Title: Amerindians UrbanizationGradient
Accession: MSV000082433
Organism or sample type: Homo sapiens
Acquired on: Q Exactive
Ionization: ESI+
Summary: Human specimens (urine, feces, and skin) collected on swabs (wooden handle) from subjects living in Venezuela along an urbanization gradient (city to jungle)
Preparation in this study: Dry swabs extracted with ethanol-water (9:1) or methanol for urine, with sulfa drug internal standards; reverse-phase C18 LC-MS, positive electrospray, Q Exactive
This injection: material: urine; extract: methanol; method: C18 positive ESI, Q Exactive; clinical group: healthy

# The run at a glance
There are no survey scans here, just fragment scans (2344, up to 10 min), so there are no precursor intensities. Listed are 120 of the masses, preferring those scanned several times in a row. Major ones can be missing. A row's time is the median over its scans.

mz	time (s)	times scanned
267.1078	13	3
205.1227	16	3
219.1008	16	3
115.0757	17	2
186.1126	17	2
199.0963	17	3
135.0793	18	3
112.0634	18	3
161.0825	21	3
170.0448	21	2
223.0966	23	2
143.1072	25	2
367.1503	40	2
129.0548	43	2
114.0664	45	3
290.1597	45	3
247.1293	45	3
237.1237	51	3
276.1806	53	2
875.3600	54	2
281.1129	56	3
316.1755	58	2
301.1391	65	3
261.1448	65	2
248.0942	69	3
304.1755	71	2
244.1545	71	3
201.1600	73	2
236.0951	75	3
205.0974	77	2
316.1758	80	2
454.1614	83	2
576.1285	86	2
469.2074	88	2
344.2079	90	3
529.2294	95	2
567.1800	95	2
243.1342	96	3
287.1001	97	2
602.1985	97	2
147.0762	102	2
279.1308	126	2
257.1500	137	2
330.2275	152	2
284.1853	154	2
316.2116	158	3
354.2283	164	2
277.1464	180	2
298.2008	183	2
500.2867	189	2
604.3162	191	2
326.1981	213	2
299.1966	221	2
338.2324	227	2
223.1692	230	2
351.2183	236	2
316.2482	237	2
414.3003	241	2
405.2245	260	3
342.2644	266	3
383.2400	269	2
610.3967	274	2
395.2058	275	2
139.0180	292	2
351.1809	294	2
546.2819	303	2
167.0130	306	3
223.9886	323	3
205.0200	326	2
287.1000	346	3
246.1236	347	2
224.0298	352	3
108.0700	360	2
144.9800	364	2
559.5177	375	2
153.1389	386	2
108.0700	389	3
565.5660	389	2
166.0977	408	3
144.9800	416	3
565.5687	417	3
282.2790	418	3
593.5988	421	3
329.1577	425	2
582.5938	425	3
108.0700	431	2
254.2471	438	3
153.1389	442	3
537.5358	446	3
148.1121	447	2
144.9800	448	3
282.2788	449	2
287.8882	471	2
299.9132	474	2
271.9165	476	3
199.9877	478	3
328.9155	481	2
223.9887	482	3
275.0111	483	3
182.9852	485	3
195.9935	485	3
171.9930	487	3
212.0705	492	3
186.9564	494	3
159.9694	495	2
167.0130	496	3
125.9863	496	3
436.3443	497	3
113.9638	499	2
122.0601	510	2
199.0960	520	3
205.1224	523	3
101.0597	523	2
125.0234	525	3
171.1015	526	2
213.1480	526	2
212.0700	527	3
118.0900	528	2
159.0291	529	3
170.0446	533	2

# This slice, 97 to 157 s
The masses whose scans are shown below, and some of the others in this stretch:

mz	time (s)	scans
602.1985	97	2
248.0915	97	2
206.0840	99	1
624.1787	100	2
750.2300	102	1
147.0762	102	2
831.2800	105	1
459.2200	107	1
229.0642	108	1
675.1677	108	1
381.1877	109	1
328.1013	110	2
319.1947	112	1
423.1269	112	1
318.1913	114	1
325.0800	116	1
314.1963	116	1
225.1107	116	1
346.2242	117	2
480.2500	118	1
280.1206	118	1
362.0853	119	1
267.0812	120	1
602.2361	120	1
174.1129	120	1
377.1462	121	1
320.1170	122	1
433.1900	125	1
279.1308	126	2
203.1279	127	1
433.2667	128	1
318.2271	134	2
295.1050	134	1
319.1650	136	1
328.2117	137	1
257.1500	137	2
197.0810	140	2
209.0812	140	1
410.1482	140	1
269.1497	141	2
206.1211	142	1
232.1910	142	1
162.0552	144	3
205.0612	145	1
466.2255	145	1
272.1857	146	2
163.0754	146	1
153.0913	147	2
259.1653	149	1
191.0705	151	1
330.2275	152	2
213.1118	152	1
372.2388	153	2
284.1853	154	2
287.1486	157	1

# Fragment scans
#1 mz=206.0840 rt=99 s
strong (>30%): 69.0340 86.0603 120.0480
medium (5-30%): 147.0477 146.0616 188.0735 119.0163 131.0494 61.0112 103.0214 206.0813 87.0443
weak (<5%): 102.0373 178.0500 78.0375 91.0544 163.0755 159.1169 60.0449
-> Ion C8H16NO3S+, likely [M+H]+ of C8H15NO3S; structure open. Confidence 0.98.
Peak assignments:
61.0112 = C2H5S+
69.0340 = C4H5O+
86.0603 = C4H8NO+
87.0443 = C4H7O2+
102.0373 = C4H8NS+
103.0214 = C4H7OS+
119.0163 = C4H7O2S+ (C4H9NO lost)
120.0480 = C4H10NOS+ (C4H6O2 lost)
147.0477 = C6H11O2S+ (C2H5NO lost)
188.0735 = C8H14NO2S+ (H2O lost)

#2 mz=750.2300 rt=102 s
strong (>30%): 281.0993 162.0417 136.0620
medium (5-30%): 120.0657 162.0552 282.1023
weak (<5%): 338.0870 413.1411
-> Low-mass fragments fit 136.0620 C5H6N5+, 120.0657 C4H10NO3+. Commonly read as 136.0620 (protonated adenine), though other structures fit. No confident formula. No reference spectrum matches.

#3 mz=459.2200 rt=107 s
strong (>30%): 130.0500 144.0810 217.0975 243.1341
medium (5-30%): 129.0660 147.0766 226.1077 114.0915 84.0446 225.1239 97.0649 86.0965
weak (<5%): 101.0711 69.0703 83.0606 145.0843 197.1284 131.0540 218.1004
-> Tentative composition C20H36NaO10+. This spectrum alone may not be enough to confirm it. Some main peaks are unassigned, so the spectrum may be mixed.

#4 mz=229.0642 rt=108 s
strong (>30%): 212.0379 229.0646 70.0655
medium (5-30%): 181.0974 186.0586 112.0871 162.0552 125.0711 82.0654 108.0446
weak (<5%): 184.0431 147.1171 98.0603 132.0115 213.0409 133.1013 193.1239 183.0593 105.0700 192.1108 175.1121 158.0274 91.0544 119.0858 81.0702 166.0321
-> Ion formula C9H13N2O3S+; adduct and structure open. Confidence 0.99. Class: Carboxylic acids and derivatives.
Peak assignments:
70.0655 = C4H8N+
82.0654 = C5H8N+
108.0446 = C6H6NO+
125.0711 = C6H9N2O+
162.0552 = C9H8NO2+
181.0974 = C9H13N2O2+ (OS lost)
184.0431 = C8H10NO2S+ (CH3NO lost)
186.0586 = C8H12NO2S+ (HNCO lost)
212.0379 = C9H10NO3S+ (NH3 lost)
229.0646 = C9H13N2O3S+ (precursor)

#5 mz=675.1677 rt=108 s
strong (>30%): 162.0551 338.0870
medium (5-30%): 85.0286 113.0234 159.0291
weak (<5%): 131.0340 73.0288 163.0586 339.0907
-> Tentative composition C30H31N2O16+. Confidence 0.67.
Peak assignments:
85.0286 = C4H5O2+
113.0234 = C5H5O3+
131.0340 = C5H7O4+
159.0291 = C6H7O5+
162.0551 = C9H8NO2+
338.0870 = C15H16NO8+

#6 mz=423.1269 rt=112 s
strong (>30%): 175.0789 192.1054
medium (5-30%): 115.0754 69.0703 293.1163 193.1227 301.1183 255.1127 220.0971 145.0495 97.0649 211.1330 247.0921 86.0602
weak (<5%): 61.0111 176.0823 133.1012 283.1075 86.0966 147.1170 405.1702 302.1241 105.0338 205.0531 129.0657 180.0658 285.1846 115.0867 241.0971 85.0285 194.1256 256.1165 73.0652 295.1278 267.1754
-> Low-mass fragments fit 115.0754 C6H11O2+, 97.0649 C6H9O+, 86.0602 C4H8NO+, 69.0703 C5H9+. No confident formula. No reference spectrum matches.

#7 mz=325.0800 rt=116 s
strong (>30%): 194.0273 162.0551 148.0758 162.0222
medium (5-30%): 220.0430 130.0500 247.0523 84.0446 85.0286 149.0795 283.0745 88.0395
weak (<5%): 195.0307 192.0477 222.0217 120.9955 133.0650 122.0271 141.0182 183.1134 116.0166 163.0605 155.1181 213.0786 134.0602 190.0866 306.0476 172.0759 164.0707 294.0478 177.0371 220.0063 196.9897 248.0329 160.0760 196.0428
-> Tentative composition C15H14N2NaO5+. Another ion of the same compound would help confirm this. Confidence 0.64.
Peak assignments:
84.0446 = C4H6NO+
85.0286 = C4H5O2+
88.0395 = C3H6NO2+
130.0500 = C5H8NO3+
148.0758 = C9H10NO+
162.0551 = C9H8NO2+

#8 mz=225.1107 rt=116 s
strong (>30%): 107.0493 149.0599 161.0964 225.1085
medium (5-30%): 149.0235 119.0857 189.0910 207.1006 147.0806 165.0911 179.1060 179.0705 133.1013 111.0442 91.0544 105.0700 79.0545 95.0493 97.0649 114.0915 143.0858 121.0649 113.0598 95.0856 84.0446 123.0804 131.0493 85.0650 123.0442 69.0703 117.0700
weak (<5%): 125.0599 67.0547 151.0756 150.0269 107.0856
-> Ion formula C10H18NaO4+; adduct and structure open. Another ion of the same compound would help confirm this. Confidence 0.93.
Peak assignments:
67.0547 = C5H7+
69.0703 = C5H9+
79.0545 = C6H7+
85.0650 = C5H9O+
91.0544 = C7H7+
95.0493 = C6H7O+
95.0856 = C7H11+
97.0649 = C6H9O+
105.0700 = C8H9+
107.0493 = C7H7O+
107.0856 = C8H11+
111.0442 = C6H7O2+
113.0598 = C6H9O2+
117.0700 = C9H9+
119.0857 = C9H11+
121.0649 = C8H9O+
123.0442 = C7H7O2+
123.0804 = C8H11O+
125.0599 = C7H9O2+
133.1013 = C10H13+
147.0806 = C10H11O+
151.0756 = C9H11O2+
165.0911 = C10H13O2+
225.1085 = C10H18NaO4+ (precursor)

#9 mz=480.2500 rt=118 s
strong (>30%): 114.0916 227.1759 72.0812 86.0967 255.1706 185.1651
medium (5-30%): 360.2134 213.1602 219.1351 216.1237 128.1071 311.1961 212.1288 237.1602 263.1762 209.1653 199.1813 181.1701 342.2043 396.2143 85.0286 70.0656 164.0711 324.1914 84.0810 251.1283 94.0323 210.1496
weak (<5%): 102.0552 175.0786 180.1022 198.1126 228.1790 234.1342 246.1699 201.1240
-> Low-mass fragments fit 128.1071 C7H14NO+, 114.0916 C6H12NO+, 86.0967 C5H12N+, 85.0286 C4H5O2+, 84.0810 C5H10N+, 72.0812 C4H10N+, 70.0656 C4H8N+. Commonly read as 86.0967 (leucine or isoleucine immonium), though other structures fit. Tentative formulas, best first: C27H34N3O5+, score 0.35. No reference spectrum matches.

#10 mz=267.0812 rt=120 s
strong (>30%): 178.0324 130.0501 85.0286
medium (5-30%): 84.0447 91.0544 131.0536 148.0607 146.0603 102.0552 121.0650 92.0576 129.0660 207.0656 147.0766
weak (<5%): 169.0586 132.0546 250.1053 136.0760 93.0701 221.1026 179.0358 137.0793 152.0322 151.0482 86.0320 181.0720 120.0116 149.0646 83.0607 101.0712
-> Low-mass fragments fit 147.0766 C5H11N2O3+, 130.0501 C5H8NO3+, 129.0660 C5H9N2O2+, 121.0650 C8H9O+, 102.0552 C4H8NO2+, 91.0544 C7H7+, 85.0286 C4H5O2+, 84.0447 C4H6NO+. Commonly read as 91.0544 (benzyl or tropylium), 84.0447 (glutamate or glutamine fragment), though other structures fit. Tentative formulas, best first: C12H15N2O3S+, score 0.09. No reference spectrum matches.

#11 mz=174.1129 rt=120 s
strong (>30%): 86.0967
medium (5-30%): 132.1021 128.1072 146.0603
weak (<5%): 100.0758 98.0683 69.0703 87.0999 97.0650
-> [M+H]+, C8H15NO3, CC(=O)NC(CC(C)C)C(=O)O, N-acetyl-l-leucine [level 2] The isomer N-Acetyl-D-allo-isoleucine (CCC(C)C(N=C(C)O)C(=O)O) fits about as well. Belongs to Organic acids and derivatives / Carboxylic acids and derivatives.
Peak assignments:
86.0967 = C5H12N+ (C3H4O3 lost)
128.1072 = C7H14NO+ (CH2O2 lost)
132.1021 = C6H14NO2+ (C2H2O lost)

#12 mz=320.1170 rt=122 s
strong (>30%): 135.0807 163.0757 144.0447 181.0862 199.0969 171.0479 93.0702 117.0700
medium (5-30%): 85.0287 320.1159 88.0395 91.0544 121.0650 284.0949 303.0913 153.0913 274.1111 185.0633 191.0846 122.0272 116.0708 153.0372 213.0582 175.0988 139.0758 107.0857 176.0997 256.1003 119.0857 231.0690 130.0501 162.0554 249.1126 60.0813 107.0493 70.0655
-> Ion C13H22NO6S+, likely [M+H]+ of C13H21NO6S; structure open. Confidence 0.94. Class: Carboxylic acids and derivatives.
Peak assignments:
60.0813 = C3H10N+
70.0655 = C4H8N+
85.0287 = C4H5O2+
88.0395 = C3H6NO2+
91.0544 = C7H7+
93.0702 = C7H9+
107.0493 = C7H7O+
107.0857 = C8H11+
116.0708 = C5H10NO2+
117.0700 = C9H9+
119.0857 = C9H11+
121.0650 = C8H9O+
122.0272 = C3H8NO2S+
130.0501 = C5H8NO3+
135.0807 = C9H11O+
139.0758 = C8H11O2+
144.0447 = C9H6NO+
153.0372 = C8H9OS+
153.0913 = C9H13O2+
162.0554 = C9H8NO2+
163.0757 = C10H11O2+
171.0479 = C8H11O2S+
175.0988 = C11H13NO+•
181.0862 = C10H13O3+
185.0633 = C9H13O2S+
199.0969 = C10H15O4+
213.0582 = C10H13O3S+
231.0690 = C10H15O4S+ (C3H7NO2 lost)
256.1003 = C12H18NO3S+ (CH2O2 + H2O lost)
274.1111 = C12H20NO4S+ (CH2O2 lost)
284.0949 = C13H18NO4S+ (2 H2O lost)
303.0913 = C13H19O6S+ (NH3 lost)
320.1159 = C13H22NO6S+ (precursor)

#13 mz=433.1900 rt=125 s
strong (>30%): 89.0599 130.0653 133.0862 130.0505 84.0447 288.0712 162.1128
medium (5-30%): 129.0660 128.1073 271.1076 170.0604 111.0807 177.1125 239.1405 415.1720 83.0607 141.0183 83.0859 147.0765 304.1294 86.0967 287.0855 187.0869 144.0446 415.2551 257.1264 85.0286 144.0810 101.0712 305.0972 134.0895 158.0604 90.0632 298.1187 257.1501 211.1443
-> Low-mass fragments fit 162.1128 C7H16NO3+, 147.0765 C5H11N2O3+, 144.0810 C10H10N+, 133.0862 C6H13O3+, 130.0653 C9H8N+, 130.0505 C5H8NO3+, 129.0660 C5H9N2O2+, 128.1073 C7H14NO+, 111.0807 C7H11O+, 101.0712 C4H9N2O+, 89.0599 C4H9O2+, 86.0967 C5H12N+, 85.0286 C4H5O2+, 84.0447 C4H6NO+, 83.0859 C6H11+, 83.0607 C4H7N2+. Commonly read as 133.0862 (polyethylene glycol unit), 130.0653 (indole methylene), 89.0599 (polyethylene glycol unit), though other structures fit. No confident formula. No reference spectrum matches.

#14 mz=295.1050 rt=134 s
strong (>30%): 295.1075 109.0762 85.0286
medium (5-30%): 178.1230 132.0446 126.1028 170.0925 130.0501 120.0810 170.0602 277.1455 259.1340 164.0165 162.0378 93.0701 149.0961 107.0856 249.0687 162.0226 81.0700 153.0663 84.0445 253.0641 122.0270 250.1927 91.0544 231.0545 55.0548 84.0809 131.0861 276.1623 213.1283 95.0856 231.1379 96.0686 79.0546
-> Tentative composition C12H20KN2O4+. Another ion of the same compound would help confirm this. Confidence 0.64.
Peak assignments:
55.0548 = C4H7+
79.0546 = C6H7+
81.0700 = C6H9+
84.0445 = C4H6NO+
84.0809 = C5H10N+
85.0286 = C4H5O2+
91.0544 = C7H7+
93.0701 = C7H9+
95.0856 = C7H11+
107.0856 = C8H11+
109.0762 = C6H9N2+
120.0810 = C8H10N+
130.0501 = C5H8NO3+
131.0861 = C10H11+
132.0446 = C8H6NO+
149.0961 = C10H13O+
153.0663 = C7H9N2O2+
170.0602 = C11H8NO+
178.1230 = C11H16NO+
231.0545 = C10H12KN2O2+
295.1075 = C12H20KN2O4+ (precursor)

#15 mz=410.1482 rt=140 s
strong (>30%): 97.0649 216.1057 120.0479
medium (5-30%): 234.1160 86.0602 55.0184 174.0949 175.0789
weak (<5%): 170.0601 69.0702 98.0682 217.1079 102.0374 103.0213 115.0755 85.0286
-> Ion formula C16H28NO9S+; adduct and structure open. Confidence 0.96. Class: Fatty Acyls.
Peak assignments:
55.0184 = C3H3O+
86.0602 = C4H8NO+
97.0649 = C6H9O+
120.0479 = C4H10NOS+
174.0949 = C8H16NOS+
175.0789 = C8H15O2S+
216.1057 = C10H18NO2S+
234.1160 = C10H20NO3S+

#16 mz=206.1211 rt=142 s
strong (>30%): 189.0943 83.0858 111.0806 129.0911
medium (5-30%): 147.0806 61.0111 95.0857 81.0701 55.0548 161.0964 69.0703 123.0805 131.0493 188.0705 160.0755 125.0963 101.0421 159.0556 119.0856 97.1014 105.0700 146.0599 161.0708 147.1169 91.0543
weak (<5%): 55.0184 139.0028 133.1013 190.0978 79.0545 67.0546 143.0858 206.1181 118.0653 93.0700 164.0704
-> Tentative composition C9H20NO2S+. Confidence 0.63.
Peak assignments:
55.0184 = C3H3O+
55.0548 = C4H7+
61.0111 = C2H5S+
69.0703 = C5H9+
79.0545 = C6H7+
81.0701 = C6H9+
83.0858 = C6H11+
91.0543 = C7H7+
95.0857 = C7H11+
97.1014 = C7H13+
101.0421 = C5H9S+
105.0700 = C8H9+
111.0806 = C7H11O+
119.0856 = C9H11+
123.0805 = C8H11O+
125.0963 = C8H13O+
129.0911 = C7H13O2+ (C2H7NS lost)
189.0943 = C9H17O2S+ (NH3 lost)

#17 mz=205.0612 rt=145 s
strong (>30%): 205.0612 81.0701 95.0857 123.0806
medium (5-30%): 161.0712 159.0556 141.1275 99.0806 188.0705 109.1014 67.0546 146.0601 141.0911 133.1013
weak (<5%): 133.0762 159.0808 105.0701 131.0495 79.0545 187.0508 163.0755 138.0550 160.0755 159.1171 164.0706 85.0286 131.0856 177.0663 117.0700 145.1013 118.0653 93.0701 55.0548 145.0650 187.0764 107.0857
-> Tentative composition C10H9N2O3+. This spectrum alone may not be enough to confirm it.

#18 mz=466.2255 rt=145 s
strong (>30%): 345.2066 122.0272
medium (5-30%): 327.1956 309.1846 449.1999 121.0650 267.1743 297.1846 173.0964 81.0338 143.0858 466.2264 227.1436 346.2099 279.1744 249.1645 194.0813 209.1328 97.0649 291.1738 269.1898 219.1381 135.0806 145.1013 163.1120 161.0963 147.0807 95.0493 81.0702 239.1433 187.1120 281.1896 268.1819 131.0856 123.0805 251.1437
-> Ion C24H36NO6S+, likely [M+H]+ of C24H35NO6S; structure open. Confidence 0.93. Class: Steroids and steroid derivatives.
Peak assignments:
81.0338 = C5H5O+
81.0702 = C6H9+
95.0493 = C6H7O+
97.0649 = C6H9O+
121.0650 = C8H9O+
122.0272 = C3H8NO2S+
123.0805 = C8H11O+
131.0856 = C10H11+
135.0806 = C9H11O+
143.0858 = C11H11+
145.1013 = C11H13+
147.0807 = C10H11O+
161.0963 = C11H13O+
163.1120 = C11H15O+
173.0964 = C12H13O+
187.1120 = C13H15O+
194.0813 = C10H12NO3+
209.1328 = C16H17+
219.1381 = C14H19O2+
227.1436 = C16H19O+
239.1433 = C17H19O+
249.1645 = C19H21+
251.1437 = C18H19O+
267.1743 = C19H23O+
269.1898 = C19H25O+
279.1744 = C20H23O+
281.1896 = C20H25O+
291.1738 = C21H23O+
297.1846 = C20H25O2+
309.1846 = C21H25O2+
327.1956 = C21H27O3+
345.2066 = C21H29O4+
449.1999 = C24H33O6S+ (NH3 lost)
466.2264 = C24H36NO6S+ (precursor)

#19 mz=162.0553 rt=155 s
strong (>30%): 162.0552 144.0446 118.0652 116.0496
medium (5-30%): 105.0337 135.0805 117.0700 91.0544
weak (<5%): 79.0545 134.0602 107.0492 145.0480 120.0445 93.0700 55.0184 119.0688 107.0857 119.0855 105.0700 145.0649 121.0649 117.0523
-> Ion C9H8NO2+, likely [M+H]+ of C9H7NO2; structure open. A better scan would help confirm this. Confidence 0.93.
Ranked candidates for C9H7NO2 [M+H]+:
2,8-Quinolinediol, O=c1ccc2cccc(O)c2[nH]1, p=6%
quinoline-2,6-diol, Oc1ccc2nc(O)ccc2c1, p=4%
3-hydroxy-1H-quinolin-2-one, O=c1[nH]c2ccccc2cc1O, p=4%
not listed, p=86%
Peak assignments:
79.0545 = C6H7+ (C3HNO2 lost)
91.0544 = C7H7+ (C2HNO2 lost)
105.0337 = C7H5O+ (C2H3NO lost)
107.0492 = C7H7O+ (C2HNO lost)
116.0496 = C8H6N+ (CH2O2 lost)
118.0652 = C8H8N+ (CO2 lost)
120.0445 = C7H6NO+ (C2H2O lost)
134.0602 = C8H8NO+ (CO lost)
144.0446 = C9H6NO+ (H2O lost)
162.0552 = C9H8NO2+ (precursor)

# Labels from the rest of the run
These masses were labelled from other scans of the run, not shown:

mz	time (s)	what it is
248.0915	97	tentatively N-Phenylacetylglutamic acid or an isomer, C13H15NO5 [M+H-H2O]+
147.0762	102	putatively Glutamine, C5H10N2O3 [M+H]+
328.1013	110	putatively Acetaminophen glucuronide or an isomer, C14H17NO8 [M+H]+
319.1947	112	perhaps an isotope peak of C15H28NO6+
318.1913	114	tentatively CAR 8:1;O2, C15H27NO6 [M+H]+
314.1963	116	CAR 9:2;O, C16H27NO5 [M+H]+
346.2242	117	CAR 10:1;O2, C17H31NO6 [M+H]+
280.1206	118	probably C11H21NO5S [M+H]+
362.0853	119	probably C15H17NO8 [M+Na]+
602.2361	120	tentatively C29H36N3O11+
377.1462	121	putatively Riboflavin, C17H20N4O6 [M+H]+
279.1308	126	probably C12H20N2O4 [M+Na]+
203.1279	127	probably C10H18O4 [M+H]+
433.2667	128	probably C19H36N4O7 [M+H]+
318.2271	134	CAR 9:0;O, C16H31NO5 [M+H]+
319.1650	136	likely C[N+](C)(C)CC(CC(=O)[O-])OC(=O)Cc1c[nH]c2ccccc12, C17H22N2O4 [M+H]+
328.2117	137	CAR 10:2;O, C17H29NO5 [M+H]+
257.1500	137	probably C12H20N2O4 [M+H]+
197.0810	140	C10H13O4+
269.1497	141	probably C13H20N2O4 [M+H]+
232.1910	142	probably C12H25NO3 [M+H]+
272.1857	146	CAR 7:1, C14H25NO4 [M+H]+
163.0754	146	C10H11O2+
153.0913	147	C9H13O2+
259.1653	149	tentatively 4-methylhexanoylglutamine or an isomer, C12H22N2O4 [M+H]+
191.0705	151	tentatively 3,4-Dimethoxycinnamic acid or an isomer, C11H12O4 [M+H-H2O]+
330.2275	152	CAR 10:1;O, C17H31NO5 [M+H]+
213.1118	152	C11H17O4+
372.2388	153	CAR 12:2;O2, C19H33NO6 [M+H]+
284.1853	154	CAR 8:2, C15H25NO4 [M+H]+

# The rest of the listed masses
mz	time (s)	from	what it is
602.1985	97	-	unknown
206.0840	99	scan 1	probably C8H15NO3S [M+H]+
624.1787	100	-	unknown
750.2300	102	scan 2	unknown
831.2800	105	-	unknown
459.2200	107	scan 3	tentatively C20H36NaO10+ (the spectrum may be mixed)
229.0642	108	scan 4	C9H13N2O3S+
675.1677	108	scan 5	tentatively C30H31N2O16+
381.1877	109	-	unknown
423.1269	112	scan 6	unknown
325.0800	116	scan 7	tentatively C15H14N2NaO5+
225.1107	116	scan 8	probably C10H18NaO4+
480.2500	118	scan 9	unknown
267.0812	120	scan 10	unknown
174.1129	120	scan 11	putatively N-acetyl-l-leucine or an isomer, C8H15NO3 [M+H]+
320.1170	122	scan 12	probably C13H21NO6S [M+H]+
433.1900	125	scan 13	unknown
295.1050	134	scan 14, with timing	probably [M+K]+ of the molecule that gives 257.1500 (C12H20N2O4)
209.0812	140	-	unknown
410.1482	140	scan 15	C16H28NO9S+
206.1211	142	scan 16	tentatively C9H20NO2S+
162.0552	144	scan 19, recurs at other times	probably C9H7NO2 [M+H]+ (perhaps background, or a peak's tail)
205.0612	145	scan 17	tentatively C10H9N2O3+
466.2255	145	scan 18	probably C24H35NO6S [M+H]+
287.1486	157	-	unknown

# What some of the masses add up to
- At 137 s, 2 masses probably come from one molecule, C12H20N2O4: 257.1500 [M+H]+ and 295.1050 [M+K]+.